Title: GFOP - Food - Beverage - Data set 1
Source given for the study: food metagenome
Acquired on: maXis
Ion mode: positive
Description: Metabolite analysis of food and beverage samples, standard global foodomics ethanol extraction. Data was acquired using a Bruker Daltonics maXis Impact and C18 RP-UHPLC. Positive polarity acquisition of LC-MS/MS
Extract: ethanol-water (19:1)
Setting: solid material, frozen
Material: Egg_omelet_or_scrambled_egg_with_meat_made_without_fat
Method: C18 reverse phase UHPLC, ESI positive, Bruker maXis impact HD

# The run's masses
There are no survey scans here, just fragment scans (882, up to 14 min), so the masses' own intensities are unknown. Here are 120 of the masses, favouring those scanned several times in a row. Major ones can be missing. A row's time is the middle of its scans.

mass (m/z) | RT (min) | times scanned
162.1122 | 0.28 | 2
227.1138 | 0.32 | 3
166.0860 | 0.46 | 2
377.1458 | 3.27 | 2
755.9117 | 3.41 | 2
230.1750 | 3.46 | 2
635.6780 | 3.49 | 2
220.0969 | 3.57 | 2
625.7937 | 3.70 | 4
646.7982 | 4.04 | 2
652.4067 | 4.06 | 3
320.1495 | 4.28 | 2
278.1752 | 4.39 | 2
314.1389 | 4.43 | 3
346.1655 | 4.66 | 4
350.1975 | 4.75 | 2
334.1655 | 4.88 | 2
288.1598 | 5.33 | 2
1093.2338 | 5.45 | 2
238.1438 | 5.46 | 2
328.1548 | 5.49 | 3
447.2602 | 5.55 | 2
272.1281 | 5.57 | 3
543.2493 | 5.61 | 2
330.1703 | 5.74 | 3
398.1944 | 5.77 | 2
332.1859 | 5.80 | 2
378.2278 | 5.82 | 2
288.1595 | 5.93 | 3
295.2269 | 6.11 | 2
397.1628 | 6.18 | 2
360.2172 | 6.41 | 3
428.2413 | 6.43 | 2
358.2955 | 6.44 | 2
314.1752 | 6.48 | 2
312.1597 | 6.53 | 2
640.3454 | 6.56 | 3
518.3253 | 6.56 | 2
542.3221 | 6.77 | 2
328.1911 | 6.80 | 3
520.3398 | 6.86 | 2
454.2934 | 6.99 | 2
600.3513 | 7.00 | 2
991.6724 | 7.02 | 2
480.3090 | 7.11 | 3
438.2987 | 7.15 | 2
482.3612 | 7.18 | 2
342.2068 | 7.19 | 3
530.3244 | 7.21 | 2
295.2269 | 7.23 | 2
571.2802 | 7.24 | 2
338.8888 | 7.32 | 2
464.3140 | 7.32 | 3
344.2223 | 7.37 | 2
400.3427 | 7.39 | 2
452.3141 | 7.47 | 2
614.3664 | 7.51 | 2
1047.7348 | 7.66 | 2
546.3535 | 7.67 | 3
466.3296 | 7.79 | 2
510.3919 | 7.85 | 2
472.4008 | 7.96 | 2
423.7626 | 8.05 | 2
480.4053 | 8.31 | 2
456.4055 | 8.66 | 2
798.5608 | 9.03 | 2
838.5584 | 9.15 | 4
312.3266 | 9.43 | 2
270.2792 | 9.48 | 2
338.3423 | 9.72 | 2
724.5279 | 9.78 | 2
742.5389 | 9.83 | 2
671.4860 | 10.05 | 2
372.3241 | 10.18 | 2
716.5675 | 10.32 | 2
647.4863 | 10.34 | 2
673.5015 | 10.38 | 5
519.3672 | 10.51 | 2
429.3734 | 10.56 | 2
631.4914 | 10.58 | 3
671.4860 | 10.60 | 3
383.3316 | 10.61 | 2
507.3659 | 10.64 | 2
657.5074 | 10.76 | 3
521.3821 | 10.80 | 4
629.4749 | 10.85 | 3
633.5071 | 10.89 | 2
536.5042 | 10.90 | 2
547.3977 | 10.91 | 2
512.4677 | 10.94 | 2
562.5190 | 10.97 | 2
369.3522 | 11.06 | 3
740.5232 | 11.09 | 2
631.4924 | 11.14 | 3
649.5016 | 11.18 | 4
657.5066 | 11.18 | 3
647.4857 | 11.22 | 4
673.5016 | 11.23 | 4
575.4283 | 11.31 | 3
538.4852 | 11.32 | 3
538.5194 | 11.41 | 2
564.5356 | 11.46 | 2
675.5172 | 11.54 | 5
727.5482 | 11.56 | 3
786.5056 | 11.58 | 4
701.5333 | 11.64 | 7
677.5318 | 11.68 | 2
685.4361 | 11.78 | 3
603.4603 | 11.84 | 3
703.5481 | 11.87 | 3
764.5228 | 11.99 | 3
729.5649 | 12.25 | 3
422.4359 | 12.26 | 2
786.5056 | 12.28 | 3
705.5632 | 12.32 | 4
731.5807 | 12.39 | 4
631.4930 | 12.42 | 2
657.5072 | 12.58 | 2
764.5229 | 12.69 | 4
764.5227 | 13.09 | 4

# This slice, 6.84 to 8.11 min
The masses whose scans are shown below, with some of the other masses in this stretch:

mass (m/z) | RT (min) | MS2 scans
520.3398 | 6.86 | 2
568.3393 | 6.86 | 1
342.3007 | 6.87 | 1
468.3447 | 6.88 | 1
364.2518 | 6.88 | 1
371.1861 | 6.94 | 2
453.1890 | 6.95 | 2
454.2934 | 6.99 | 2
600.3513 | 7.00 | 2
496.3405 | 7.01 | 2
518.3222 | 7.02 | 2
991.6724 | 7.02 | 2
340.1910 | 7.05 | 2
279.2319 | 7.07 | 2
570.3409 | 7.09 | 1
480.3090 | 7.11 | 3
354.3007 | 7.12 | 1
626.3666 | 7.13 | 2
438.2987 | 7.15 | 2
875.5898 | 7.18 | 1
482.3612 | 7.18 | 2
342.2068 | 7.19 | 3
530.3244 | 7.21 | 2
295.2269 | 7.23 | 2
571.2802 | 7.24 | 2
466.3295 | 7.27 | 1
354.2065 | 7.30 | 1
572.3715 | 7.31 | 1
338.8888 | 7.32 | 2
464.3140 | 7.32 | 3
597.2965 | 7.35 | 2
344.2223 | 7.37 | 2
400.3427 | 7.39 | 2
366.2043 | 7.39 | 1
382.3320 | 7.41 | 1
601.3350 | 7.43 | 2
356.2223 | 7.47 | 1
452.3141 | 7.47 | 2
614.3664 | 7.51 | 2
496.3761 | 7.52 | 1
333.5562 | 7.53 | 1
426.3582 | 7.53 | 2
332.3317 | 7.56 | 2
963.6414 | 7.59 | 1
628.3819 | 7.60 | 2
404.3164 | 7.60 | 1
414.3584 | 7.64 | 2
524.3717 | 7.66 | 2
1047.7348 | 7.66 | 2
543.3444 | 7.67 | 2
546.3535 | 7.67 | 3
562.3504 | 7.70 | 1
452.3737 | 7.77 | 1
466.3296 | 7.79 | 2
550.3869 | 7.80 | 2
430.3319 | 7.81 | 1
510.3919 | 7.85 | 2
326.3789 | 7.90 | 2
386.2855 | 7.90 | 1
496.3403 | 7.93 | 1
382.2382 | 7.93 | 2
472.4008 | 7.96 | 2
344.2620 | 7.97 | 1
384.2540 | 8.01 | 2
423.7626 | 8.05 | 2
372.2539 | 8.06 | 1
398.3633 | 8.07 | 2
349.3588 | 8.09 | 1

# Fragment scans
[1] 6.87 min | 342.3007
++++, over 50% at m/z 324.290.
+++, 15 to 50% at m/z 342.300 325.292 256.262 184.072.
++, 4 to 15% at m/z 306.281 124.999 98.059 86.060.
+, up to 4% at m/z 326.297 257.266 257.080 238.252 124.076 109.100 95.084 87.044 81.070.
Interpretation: Ion formula C20H40NO3+; adduct and structure open. (p = 0.97).
Assigned peaks:
- 86.060 C4H8NO+
- 98.059 C5H8NO+
- 256.262 C16H34NO+ (loss of C4H6O2)
- 324.290 C20H38NO2+ (loss of H2O)
- 342.300 precursor

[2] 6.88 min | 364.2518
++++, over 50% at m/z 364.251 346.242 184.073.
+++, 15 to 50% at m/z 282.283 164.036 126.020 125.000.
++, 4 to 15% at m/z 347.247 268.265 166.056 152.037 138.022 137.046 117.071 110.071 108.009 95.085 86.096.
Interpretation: Fragments with one fitting formula: 110.071 C5H8N3+, 95.085 C7H11+, 86.096 C5H12N+.

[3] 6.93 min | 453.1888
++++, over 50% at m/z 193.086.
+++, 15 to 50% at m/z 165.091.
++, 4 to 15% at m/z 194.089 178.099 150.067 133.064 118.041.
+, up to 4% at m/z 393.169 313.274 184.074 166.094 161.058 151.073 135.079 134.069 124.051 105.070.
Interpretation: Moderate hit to 2-(4-Allyl-2,6-dimethoxyphenoxy)-1-(3,4-dimethoxyphenyl)propyl acetate, C(OC(C)=O)(c1ccc(OC)c(OC)c1)C(C)Oc1c(OC)cc(CC=C)cc1OC; C24H30O7 as [M+Na]+. The formula is firmer than the structure. Belongs to Benzenoids / Benzene and substituted derivatives.
Assigned peaks:
- 105.070 C8H9+
- 133.064 C9H9O+
- 135.079 C9H11O+
- 165.091 C10H13O2+
- 193.086 C11H13O3+
- 393.169 C24H25O5+

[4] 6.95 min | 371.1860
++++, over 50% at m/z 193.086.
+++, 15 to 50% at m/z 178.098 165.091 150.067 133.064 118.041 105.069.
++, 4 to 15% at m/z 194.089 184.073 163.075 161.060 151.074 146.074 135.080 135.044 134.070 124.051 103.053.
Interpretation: Level 3: related to the [M+H-H2O]+ ion of 2-(4-Allyl-2,6-dimethoxyphenoxy)-1-(3,4,5-trimethoxyphenyl)-1-propanol, C=CCc1cc(OC)c(OC(C)C(O)c2cc(OC)c(OC)c(OC)c2)c(OC)c1, with -CH2O (-30.0106 Da). 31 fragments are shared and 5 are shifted. That gives C22H27O5+.
Assigned peaks:
- 105.069 C8H9+
- 118.041 C8H6O+•
- 124.051 C7H8O2+•
- 133.064 C9H9O+
- 135.044 C8H7O2+
- 135.080 C9H11O+
- 150.067 C9H10O2+•
- 151.074 C9H11O2+
- 161.060 C10H9O2+
- 163.075 C10H11O2+
- 165.091 C10H13O2+
- 178.098 C11H14O2+•
- 193.086 C11H13O3+

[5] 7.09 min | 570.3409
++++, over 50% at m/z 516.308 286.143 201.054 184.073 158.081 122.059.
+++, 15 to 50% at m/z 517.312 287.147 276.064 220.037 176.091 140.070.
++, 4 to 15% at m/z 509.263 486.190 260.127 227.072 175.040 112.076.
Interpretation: Mass differences fit 3 H2O to 516.308. Fragments with one fitting formula: 158.081 C7H12NO3+, 140.070 C7H10NO2+, 112.076 C6H10NO+.

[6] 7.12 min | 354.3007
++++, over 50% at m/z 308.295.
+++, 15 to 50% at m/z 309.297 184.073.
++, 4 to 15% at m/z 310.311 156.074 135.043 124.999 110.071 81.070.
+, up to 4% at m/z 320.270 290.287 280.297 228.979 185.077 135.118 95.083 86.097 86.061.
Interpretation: Mass differences fit CO2 to 310.311, CH2O2 to 308.295. Fragments with one fitting formula: 110.071 C5H8N3+.

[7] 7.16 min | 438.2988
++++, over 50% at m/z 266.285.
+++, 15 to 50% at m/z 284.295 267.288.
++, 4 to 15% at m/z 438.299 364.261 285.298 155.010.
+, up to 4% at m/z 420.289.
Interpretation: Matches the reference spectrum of LPE O-16:1: C21H44NO6P, ion [M+H]+. Belongs to ether lysophosphatidylethanolamine.
Assigned peaks:
- 155.010 C3H8O5P+
- 266.285 C18H36N+
- 364.261 C18H39NO4P+ (loss of C3H6O2)
- 438.299 precursor

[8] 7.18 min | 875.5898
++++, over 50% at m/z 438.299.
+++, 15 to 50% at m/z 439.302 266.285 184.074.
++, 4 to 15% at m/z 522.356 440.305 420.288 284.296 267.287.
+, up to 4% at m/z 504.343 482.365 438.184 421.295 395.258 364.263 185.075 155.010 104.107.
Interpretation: Comes out with scan 7, and the two masses fit one molecule, C21H44NO6P, as [M+H]+ there and [2M+H]+ here. Likely the lipid LPE O-16:1 (C21H44NO6P, [2M+H]+). This ion alone may not settle the call. (p = 0.83).
Assigned peaks:
- 522.356 C26H53NO7P+

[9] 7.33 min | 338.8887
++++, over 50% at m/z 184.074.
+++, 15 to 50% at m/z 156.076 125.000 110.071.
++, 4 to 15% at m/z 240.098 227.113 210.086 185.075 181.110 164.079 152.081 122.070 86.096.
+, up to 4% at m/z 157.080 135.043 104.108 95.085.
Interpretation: Fragments with one fitting formula: 122.070 C6H8N3+, 110.071 C5H8N3+, 86.096 C5H12N+. Commonly read as 110.071 (histidine immonium), though other structures fit.

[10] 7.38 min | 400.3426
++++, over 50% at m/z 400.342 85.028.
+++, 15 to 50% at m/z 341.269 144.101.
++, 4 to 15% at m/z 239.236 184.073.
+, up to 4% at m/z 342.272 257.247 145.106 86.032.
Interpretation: Ion formula C23H46NO4+; adduct and structure open. (p = 1.00). Likely class: Fatty Acyls.
Assigned peaks:
- 85.028 C4H5O2+
- 144.101 C7H14NO2+
- 239.236 C16H31O+
- 341.269 C20H37O4+ (loss of C3H9N)
- 400.342 precursor

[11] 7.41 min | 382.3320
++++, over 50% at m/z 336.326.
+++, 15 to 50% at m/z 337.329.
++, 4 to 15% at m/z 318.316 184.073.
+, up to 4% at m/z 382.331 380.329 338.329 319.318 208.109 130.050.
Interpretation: Tentatively CCCCCCCCC=CCCCCCCCCN1CC(O)CC1C(=O)O or a related isomer (C23H43NO3, [M+H]+). (p = 0.63). Likely class: Carboxylic acids and derivatives.
Chance of each structure for C23H43NO3 [M+H]+:
- CCCCCCCCC=CCCCCCCCCN1CC(O)CC1C(=O)O, p=46%
- not listed, p=54%
Assigned peaks:
- 336.326 C22H42NO+ (loss of CH2O2)

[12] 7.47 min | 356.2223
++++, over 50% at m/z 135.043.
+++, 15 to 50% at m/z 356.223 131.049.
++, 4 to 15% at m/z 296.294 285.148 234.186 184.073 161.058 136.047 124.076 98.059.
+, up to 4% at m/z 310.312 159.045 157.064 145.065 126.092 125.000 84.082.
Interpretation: Ion formula C22H30NO3+; adduct and structure open. (p = 1.00). Likely class: Benzodioxoles.
Assigned peaks:
- 98.059 C5H8NO+
- 124.076 C7H10NO+
- 131.049 C9H7O+
- 135.043 C8H7O2+
- 234.186 C15H24NO+
- 285.148 C18H21O3+ (loss of C4H9N)
- 356.223 precursor

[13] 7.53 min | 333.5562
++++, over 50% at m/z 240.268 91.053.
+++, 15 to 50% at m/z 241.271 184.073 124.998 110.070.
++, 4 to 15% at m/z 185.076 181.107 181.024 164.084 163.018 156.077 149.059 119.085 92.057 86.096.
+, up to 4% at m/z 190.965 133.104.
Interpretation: Fragments with one fitting formula: 119.085 C9H11+, 91.053 C7H7+. Commonly read as 91.053 (benzyl or tropylium), though other structures fit.

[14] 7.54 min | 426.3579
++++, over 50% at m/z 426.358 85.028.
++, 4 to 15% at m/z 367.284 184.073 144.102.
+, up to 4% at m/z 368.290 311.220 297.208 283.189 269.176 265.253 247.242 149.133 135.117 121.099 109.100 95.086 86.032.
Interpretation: [M+H]+ of CAR 18:1, C25H47NO4 (rule-based lipid annotation). Double-bond position and branching are not determined.
Assigned peaks:
- 85.028 C4H5O2+
- 144.102 C7H14NO2+
- 149.133 C11H17+
- 283.189 C16H27O4+
- 367.284 C22H39O4+ (loss of C3H9N)
- 426.358 precursor

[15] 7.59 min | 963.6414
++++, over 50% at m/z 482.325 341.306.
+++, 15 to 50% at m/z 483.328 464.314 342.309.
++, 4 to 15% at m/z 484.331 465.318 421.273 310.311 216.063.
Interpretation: Ion formula C46H97N2O14P2+; adduct and structure open. (p = 0.95). Likely class: Glycerophospholipids.
Assigned peaks:
- 216.063 C5H15NO6P+
- 310.311 C20H40NO+
- 341.306 C21H41O3+

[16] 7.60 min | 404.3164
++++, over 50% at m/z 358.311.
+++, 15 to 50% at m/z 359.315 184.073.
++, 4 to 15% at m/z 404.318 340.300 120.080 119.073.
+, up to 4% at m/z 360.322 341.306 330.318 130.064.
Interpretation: C25H42NO3+; most likely C25H41NO3 as [M+H]+. No structure assigned. (p = 0.86).
Assigned peaks:
- 120.080 C8H10N+
- 340.300 C24H38N+ (loss of CH2O2 + H2O)
- 358.311 C24H40NO+ (loss of CH2O2)
- 404.318 precursor

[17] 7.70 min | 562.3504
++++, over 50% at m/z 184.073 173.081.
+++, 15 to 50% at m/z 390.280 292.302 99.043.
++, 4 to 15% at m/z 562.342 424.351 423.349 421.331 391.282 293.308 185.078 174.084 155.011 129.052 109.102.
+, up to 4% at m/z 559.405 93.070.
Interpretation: Ion formula probably C28H53NO8P+. (p = 0.78). Likely class: Glycerophospholipids.
Assigned peaks:
- 99.043 C5H7O2+
- 109.102 C8H13+
- 173.081 C8H13O4+
- 421.331 C26H45O4+

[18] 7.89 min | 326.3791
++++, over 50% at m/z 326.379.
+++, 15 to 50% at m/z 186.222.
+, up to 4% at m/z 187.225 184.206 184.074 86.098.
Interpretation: Ion formula C22H48N+; adduct and structure open. A better scan would help confirm this.

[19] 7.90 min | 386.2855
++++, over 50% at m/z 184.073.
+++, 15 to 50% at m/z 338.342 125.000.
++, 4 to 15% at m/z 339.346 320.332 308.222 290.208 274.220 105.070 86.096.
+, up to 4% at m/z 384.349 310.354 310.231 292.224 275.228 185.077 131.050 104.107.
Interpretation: Fragments with one fitting formula: 105.070 C8H9+, 86.096 C5H12N+.

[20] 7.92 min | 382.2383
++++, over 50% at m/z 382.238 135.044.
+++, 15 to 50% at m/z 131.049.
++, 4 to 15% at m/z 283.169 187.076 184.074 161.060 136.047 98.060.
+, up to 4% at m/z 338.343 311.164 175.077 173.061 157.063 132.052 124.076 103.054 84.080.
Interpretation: Tentatively O=C(C=CC=CCCCCCCC=Cc1ccc2c(c1)OCO2)N1CCCC1 or a related isomer (C24H31NO3, [M+H]+). (p = 0.59). Likely class: Benzodioxoles.
Assigned peaks:
- 98.060 C5H8NO+
- 131.049 C9H7O+
- 135.044 C8H7O2+
- 161.060 C10H9O2+
- 187.076 C12H11O2+
- 283.169 C19H23O2+ (loss of C5H9NO)
- 311.164 C20H23O3+ (loss of C4H9N)
- 382.238 precursor

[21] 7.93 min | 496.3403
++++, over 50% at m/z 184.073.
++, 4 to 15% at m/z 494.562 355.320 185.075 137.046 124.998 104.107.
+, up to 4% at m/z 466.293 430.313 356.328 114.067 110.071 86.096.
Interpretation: Ion formula C24H51NO7P+; adduct and structure open. (p = 0.99). Likely class: Glycerophospholipids.
Assigned peaks:
- 104.107 C5H14NO+
- 355.320 C22H43O3+

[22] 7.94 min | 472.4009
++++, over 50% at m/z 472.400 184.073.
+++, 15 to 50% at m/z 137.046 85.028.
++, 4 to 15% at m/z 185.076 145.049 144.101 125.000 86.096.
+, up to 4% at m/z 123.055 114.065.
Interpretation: Fragments with one fitting formula: 137.046 C5H5N4O+, 85.028 C4H5O2+.

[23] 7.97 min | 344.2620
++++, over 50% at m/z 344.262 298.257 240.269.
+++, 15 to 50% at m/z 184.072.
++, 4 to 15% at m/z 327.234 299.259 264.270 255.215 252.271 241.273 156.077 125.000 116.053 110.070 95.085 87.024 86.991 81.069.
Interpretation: Mass differences fit CH2O2 to 298.257. Fragments with one fitting formula: 95.085 C7H11+.

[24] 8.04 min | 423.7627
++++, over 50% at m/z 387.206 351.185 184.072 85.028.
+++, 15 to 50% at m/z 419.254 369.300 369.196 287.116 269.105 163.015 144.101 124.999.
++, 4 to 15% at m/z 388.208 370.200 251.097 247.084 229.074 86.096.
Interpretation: Fragments with one fitting formula: 86.096 C5H12N+, 85.028 C4H5O2+.

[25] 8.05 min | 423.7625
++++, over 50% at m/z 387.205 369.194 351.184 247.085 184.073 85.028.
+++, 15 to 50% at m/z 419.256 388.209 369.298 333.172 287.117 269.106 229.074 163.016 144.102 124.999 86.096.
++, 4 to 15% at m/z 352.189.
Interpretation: Fragments with one fitting formula: 144.102 C7H14NO2+, 86.096 C5H12N+, 85.028 C4H5O2+.

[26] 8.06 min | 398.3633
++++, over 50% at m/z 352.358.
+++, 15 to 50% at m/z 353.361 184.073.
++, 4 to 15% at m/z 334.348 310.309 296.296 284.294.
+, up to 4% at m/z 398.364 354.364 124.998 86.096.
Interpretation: C24H48NO3+; most likely C24H47NO3 as [M+H]+. No structure assigned. A better scan would help confirm this. (p = 0.91).
Chance of each structure for C24H47NO3 [M+H]+:
- 3-methyl-2-(octadecanoylamino)pentanoic acid, CCCCCCCCCCCCCCCCCC(=O)NC(C(=O)O)C(C)CC, p=15%
- 4-methyl-2-(octadecanoylamino)pentanoic acid, CCCCCCCCCCCCCCCCCC(=O)NC(CC(C)C)C(=O)O, p=3%
- not listed, p=82%
Assigned peaks:
- 284.294 C18H38NO+
- 310.309 C20H40NO+ (loss of C4H8O2)
- 334.348 C23H44N+ (loss of CH2O2 + H2O)
- 352.358 C23H46NO+ (loss of CH2O2)
- 398.364 precursor

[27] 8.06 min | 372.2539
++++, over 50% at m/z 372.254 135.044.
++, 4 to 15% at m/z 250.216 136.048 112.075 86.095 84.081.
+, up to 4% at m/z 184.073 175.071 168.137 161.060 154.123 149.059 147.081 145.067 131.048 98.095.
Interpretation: C23H34NO3+; most likely C23H33NO3 as [M+H]+. No structure assigned. (p = 0.97). Likely class: Benzodioxoles.
Chance of each structure for C23H33NO3 [M+H]+:
- 11-(1,3-benzodioxol-5-yl)-1-piperidin-1-ylundec-10-en-1-one, O=C(CCCCCCCCC=Cc1ccc2c(c1)OCO2)N1CCCCC1 (in silico), p=22%
- not listed, p=78%
Assigned peaks:
- 84.081 C5H10N+
- 86.095 C5H12N+
- 112.075 C6H10NO+
- 135.044 C8H7O2+
- 250.216 C16H28NO+
- 372.254 precursor

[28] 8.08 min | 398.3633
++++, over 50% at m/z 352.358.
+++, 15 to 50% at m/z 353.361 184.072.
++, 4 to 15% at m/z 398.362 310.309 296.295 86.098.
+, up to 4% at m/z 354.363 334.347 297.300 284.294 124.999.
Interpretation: C24H48NO3+; most likely C24H47NO3 as [M+H]+. No structure assigned. (p = 0.93).
Chance of each structure for C24H47NO3 [M+H]+:
- 3-methyl-2-(octadecanoylamino)pentanoic acid, CCCCCCCCCCCCCCCCCC(=O)NC(C(=O)O)C(C)CC, p=17%
- 4-methyl-2-(octadecanoylamino)pentanoic acid, CCCCCCCCCCCCCCCCCC(=O)NC(CC(C)C)C(=O)O, p=4%
- not listed, p=79%
Assigned peaks:
- 296.295 C19H38NO+
- 310.309 C20H40NO+ (loss of C4H8O2)
- 352.358 C23H46NO+ (loss of CH2O2)
- 398.362 precursor

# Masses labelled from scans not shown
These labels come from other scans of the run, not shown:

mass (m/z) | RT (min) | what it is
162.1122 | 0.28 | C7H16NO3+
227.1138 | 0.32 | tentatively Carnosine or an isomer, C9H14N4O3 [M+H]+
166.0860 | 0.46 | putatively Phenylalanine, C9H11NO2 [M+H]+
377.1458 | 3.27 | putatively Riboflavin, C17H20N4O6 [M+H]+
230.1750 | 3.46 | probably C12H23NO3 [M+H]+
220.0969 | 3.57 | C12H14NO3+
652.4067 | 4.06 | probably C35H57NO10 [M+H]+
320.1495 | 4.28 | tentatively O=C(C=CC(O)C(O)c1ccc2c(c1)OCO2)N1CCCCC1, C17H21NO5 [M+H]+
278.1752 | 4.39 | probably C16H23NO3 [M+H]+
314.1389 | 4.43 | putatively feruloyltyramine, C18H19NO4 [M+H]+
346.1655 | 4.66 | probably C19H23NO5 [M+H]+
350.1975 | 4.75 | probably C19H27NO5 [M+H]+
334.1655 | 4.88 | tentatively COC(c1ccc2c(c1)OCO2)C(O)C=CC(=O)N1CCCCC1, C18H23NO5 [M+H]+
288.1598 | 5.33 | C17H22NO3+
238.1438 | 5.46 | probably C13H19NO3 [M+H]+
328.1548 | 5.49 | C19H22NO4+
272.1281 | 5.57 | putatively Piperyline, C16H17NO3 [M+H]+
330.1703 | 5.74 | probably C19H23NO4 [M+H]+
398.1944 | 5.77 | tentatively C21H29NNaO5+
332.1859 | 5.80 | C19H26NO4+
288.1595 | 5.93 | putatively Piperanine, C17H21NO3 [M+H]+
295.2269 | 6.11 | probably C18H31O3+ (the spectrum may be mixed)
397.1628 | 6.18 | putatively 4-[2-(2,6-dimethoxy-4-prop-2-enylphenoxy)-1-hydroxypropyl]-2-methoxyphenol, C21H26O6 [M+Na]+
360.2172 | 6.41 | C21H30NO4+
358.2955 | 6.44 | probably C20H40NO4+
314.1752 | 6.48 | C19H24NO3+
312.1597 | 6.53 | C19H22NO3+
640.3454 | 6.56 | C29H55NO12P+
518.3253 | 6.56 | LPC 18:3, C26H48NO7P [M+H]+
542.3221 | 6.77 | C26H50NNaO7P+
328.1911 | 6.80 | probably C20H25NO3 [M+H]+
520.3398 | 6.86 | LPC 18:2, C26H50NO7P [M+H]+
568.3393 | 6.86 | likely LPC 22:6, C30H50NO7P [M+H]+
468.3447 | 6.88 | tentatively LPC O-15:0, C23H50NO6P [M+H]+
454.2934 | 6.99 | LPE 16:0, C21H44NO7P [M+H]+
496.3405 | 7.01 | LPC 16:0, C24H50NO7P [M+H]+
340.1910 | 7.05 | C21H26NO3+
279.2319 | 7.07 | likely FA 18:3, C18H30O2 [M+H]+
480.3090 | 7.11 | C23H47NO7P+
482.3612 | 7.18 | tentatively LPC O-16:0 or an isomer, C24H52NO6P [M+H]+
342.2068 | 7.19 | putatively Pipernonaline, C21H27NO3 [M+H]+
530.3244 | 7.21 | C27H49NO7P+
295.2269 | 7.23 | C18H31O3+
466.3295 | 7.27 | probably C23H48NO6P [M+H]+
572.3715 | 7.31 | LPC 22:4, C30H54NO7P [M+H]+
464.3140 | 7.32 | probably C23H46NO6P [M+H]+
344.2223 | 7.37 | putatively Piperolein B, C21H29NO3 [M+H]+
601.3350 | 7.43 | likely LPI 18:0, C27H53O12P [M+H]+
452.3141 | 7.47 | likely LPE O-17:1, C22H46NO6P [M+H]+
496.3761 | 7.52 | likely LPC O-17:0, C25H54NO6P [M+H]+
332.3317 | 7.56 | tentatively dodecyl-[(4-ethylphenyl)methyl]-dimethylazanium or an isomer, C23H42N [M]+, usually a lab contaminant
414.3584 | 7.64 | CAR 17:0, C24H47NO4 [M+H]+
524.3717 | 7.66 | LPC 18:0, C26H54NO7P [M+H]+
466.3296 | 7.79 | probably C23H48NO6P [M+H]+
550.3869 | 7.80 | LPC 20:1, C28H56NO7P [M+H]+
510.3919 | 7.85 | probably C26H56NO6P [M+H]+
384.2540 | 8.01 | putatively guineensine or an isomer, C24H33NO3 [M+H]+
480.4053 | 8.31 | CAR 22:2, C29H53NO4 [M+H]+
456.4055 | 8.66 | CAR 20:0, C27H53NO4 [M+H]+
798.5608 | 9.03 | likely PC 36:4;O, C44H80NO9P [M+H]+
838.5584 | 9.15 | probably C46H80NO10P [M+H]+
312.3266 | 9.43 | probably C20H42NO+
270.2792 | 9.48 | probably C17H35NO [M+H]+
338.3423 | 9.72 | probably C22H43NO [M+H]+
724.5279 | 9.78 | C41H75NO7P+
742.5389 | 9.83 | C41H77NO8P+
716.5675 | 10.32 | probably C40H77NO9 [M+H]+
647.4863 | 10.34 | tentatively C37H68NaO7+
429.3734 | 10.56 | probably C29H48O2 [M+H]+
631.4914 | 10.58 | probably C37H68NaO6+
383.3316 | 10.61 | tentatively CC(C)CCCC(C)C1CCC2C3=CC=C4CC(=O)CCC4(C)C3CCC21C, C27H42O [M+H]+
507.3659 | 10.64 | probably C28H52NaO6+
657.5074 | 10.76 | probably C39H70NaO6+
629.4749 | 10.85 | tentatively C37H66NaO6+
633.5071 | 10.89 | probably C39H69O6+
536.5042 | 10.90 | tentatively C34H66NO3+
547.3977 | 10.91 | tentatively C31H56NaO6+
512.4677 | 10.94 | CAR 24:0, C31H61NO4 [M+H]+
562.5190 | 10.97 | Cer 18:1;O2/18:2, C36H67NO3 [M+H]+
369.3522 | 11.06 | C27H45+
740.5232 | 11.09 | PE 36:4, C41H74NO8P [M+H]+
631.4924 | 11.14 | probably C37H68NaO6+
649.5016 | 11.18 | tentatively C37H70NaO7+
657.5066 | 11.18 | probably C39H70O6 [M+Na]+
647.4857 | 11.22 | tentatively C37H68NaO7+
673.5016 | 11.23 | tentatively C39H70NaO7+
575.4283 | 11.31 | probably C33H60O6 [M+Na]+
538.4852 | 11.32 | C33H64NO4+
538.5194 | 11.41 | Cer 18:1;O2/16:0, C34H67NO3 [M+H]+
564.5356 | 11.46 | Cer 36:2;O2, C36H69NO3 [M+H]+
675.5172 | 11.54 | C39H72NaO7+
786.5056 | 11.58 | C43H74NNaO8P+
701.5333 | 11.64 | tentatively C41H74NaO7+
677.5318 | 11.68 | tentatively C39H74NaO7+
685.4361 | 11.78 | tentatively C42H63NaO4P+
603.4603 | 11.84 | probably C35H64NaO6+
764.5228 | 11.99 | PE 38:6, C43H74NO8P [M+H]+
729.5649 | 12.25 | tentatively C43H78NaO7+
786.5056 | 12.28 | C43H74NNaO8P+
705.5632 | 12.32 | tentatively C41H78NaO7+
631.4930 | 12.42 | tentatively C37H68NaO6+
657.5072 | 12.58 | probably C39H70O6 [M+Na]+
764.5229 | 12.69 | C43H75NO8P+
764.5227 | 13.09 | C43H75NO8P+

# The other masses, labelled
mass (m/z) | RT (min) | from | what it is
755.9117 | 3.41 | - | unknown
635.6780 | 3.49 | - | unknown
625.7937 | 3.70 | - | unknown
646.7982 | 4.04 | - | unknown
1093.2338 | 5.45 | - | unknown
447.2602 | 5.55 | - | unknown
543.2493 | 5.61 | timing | probably [2M+H]+ of the molecule that gives 272.1281 (putatively Piperyline)
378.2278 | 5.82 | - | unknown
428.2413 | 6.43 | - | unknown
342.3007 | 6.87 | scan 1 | C20H40NO3+
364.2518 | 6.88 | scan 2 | unknown
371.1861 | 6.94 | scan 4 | C22H27O5+
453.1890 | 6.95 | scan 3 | tentatively 2-(4-Allyl-2,6-dimethoxyphenoxy)-1-(3,4-dimethoxyphenyl)propyl acetate or an isomer, C24H30O7 [M+Na]+
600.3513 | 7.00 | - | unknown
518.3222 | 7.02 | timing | probably [M+Na]+ of the molecule that gives 496.3405 (LPC 16:0)
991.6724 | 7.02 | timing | probably [2M+H]+ of the molecule that gives 496.3405 (LPC 16:0)
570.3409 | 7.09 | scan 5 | unknown
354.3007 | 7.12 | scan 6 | unknown
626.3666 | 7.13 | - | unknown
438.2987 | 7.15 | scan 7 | putatively LPE O-16:1, C21H44NO6P [M+H]+
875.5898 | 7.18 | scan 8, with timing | probably [2M+H]+ of the molecule that gives 438.2987 (putatively LPE O-16:1)
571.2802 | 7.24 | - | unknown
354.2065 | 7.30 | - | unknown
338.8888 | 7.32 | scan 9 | unknown
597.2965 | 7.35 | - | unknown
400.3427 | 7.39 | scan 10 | C23H46NO4+
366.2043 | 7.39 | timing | probably [M+Na]+ of the molecule that gives 344.2223 (putatively Piperolein B)
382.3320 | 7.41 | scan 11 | tentatively CCCCCCCCC=CCCCCCCCCN1CC(O)CC1C(=O)O or an isomer, C23H43NO3 [M+H]+
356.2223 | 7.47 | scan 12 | C22H30NO3+
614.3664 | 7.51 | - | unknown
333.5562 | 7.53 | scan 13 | unknown
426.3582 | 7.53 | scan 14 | CAR 18:1, C25H47NO4 [M+H]+
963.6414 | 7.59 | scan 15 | C46H97N2O14P2+
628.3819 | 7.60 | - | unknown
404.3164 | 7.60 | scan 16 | probably C25H41NO3 [M+H]+
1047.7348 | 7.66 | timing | probably [2M+H]+ of the molecule that gives 524.3717 (LPC 18:0)
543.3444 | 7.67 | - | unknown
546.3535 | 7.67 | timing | probably [M+Na]+ of the molecule that gives 524.3717 (LPC 18:0)
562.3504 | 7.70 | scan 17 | tentatively C28H53NO8P+
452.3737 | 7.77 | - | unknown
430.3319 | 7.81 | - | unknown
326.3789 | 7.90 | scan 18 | probably C22H48N+
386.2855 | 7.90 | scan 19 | unknown
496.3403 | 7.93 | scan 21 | C24H51NO7P+
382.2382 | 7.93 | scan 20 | tentatively O=C(C=CC=CCCCCCCC=Cc1ccc2c(c1)OCO2)N1CCCC1 or an isomer, C24H31NO3 [M+H]+
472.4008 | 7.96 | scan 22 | unknown
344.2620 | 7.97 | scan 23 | unknown
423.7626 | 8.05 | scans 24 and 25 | unknown
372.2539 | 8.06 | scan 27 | probably C23H33NO3 [M+H]+
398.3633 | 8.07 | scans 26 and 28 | probably C24H47NO3 [M+H]+
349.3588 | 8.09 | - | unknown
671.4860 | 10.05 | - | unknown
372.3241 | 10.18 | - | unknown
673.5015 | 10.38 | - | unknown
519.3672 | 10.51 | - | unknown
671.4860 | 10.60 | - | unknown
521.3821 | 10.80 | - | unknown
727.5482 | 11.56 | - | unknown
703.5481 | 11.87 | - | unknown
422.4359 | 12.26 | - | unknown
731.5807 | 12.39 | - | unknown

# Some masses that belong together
- At 5.57 min, 2 masses probably come from one molecule, putatively Piperyline (C16H17NO3): 272.1281 [M+H]+ and 543.2493 [2M+H]+.
- At 7.01 min, 3 masses probably come from one molecule, LPC 16:0 (C24H50NO7P): 496.3405 [M+H]+, 518.3222 [M+Na]+ and 991.6724 [2M+H]+.
- At 7.15 min, 2 masses probably come from one molecule, putatively LPE O-16:1 (C21H44NO6P): 438.2987 [M+H]+ and 875.5898 [2M+H]+.
- At 7.37 min, 2 masses probably come from one molecule, putatively Piperolein B (C21H29NO3): 344.2223 [M+H]+ and 366.2043 [M+Na]+.
- At 7.66 min, 3 masses probably come from one molecule, LPC 18:0 (C26H54NO7P): 524.3717 [M+H]+, 546.3535 [M+Na]+ and 1047.7348 [2M+H]+.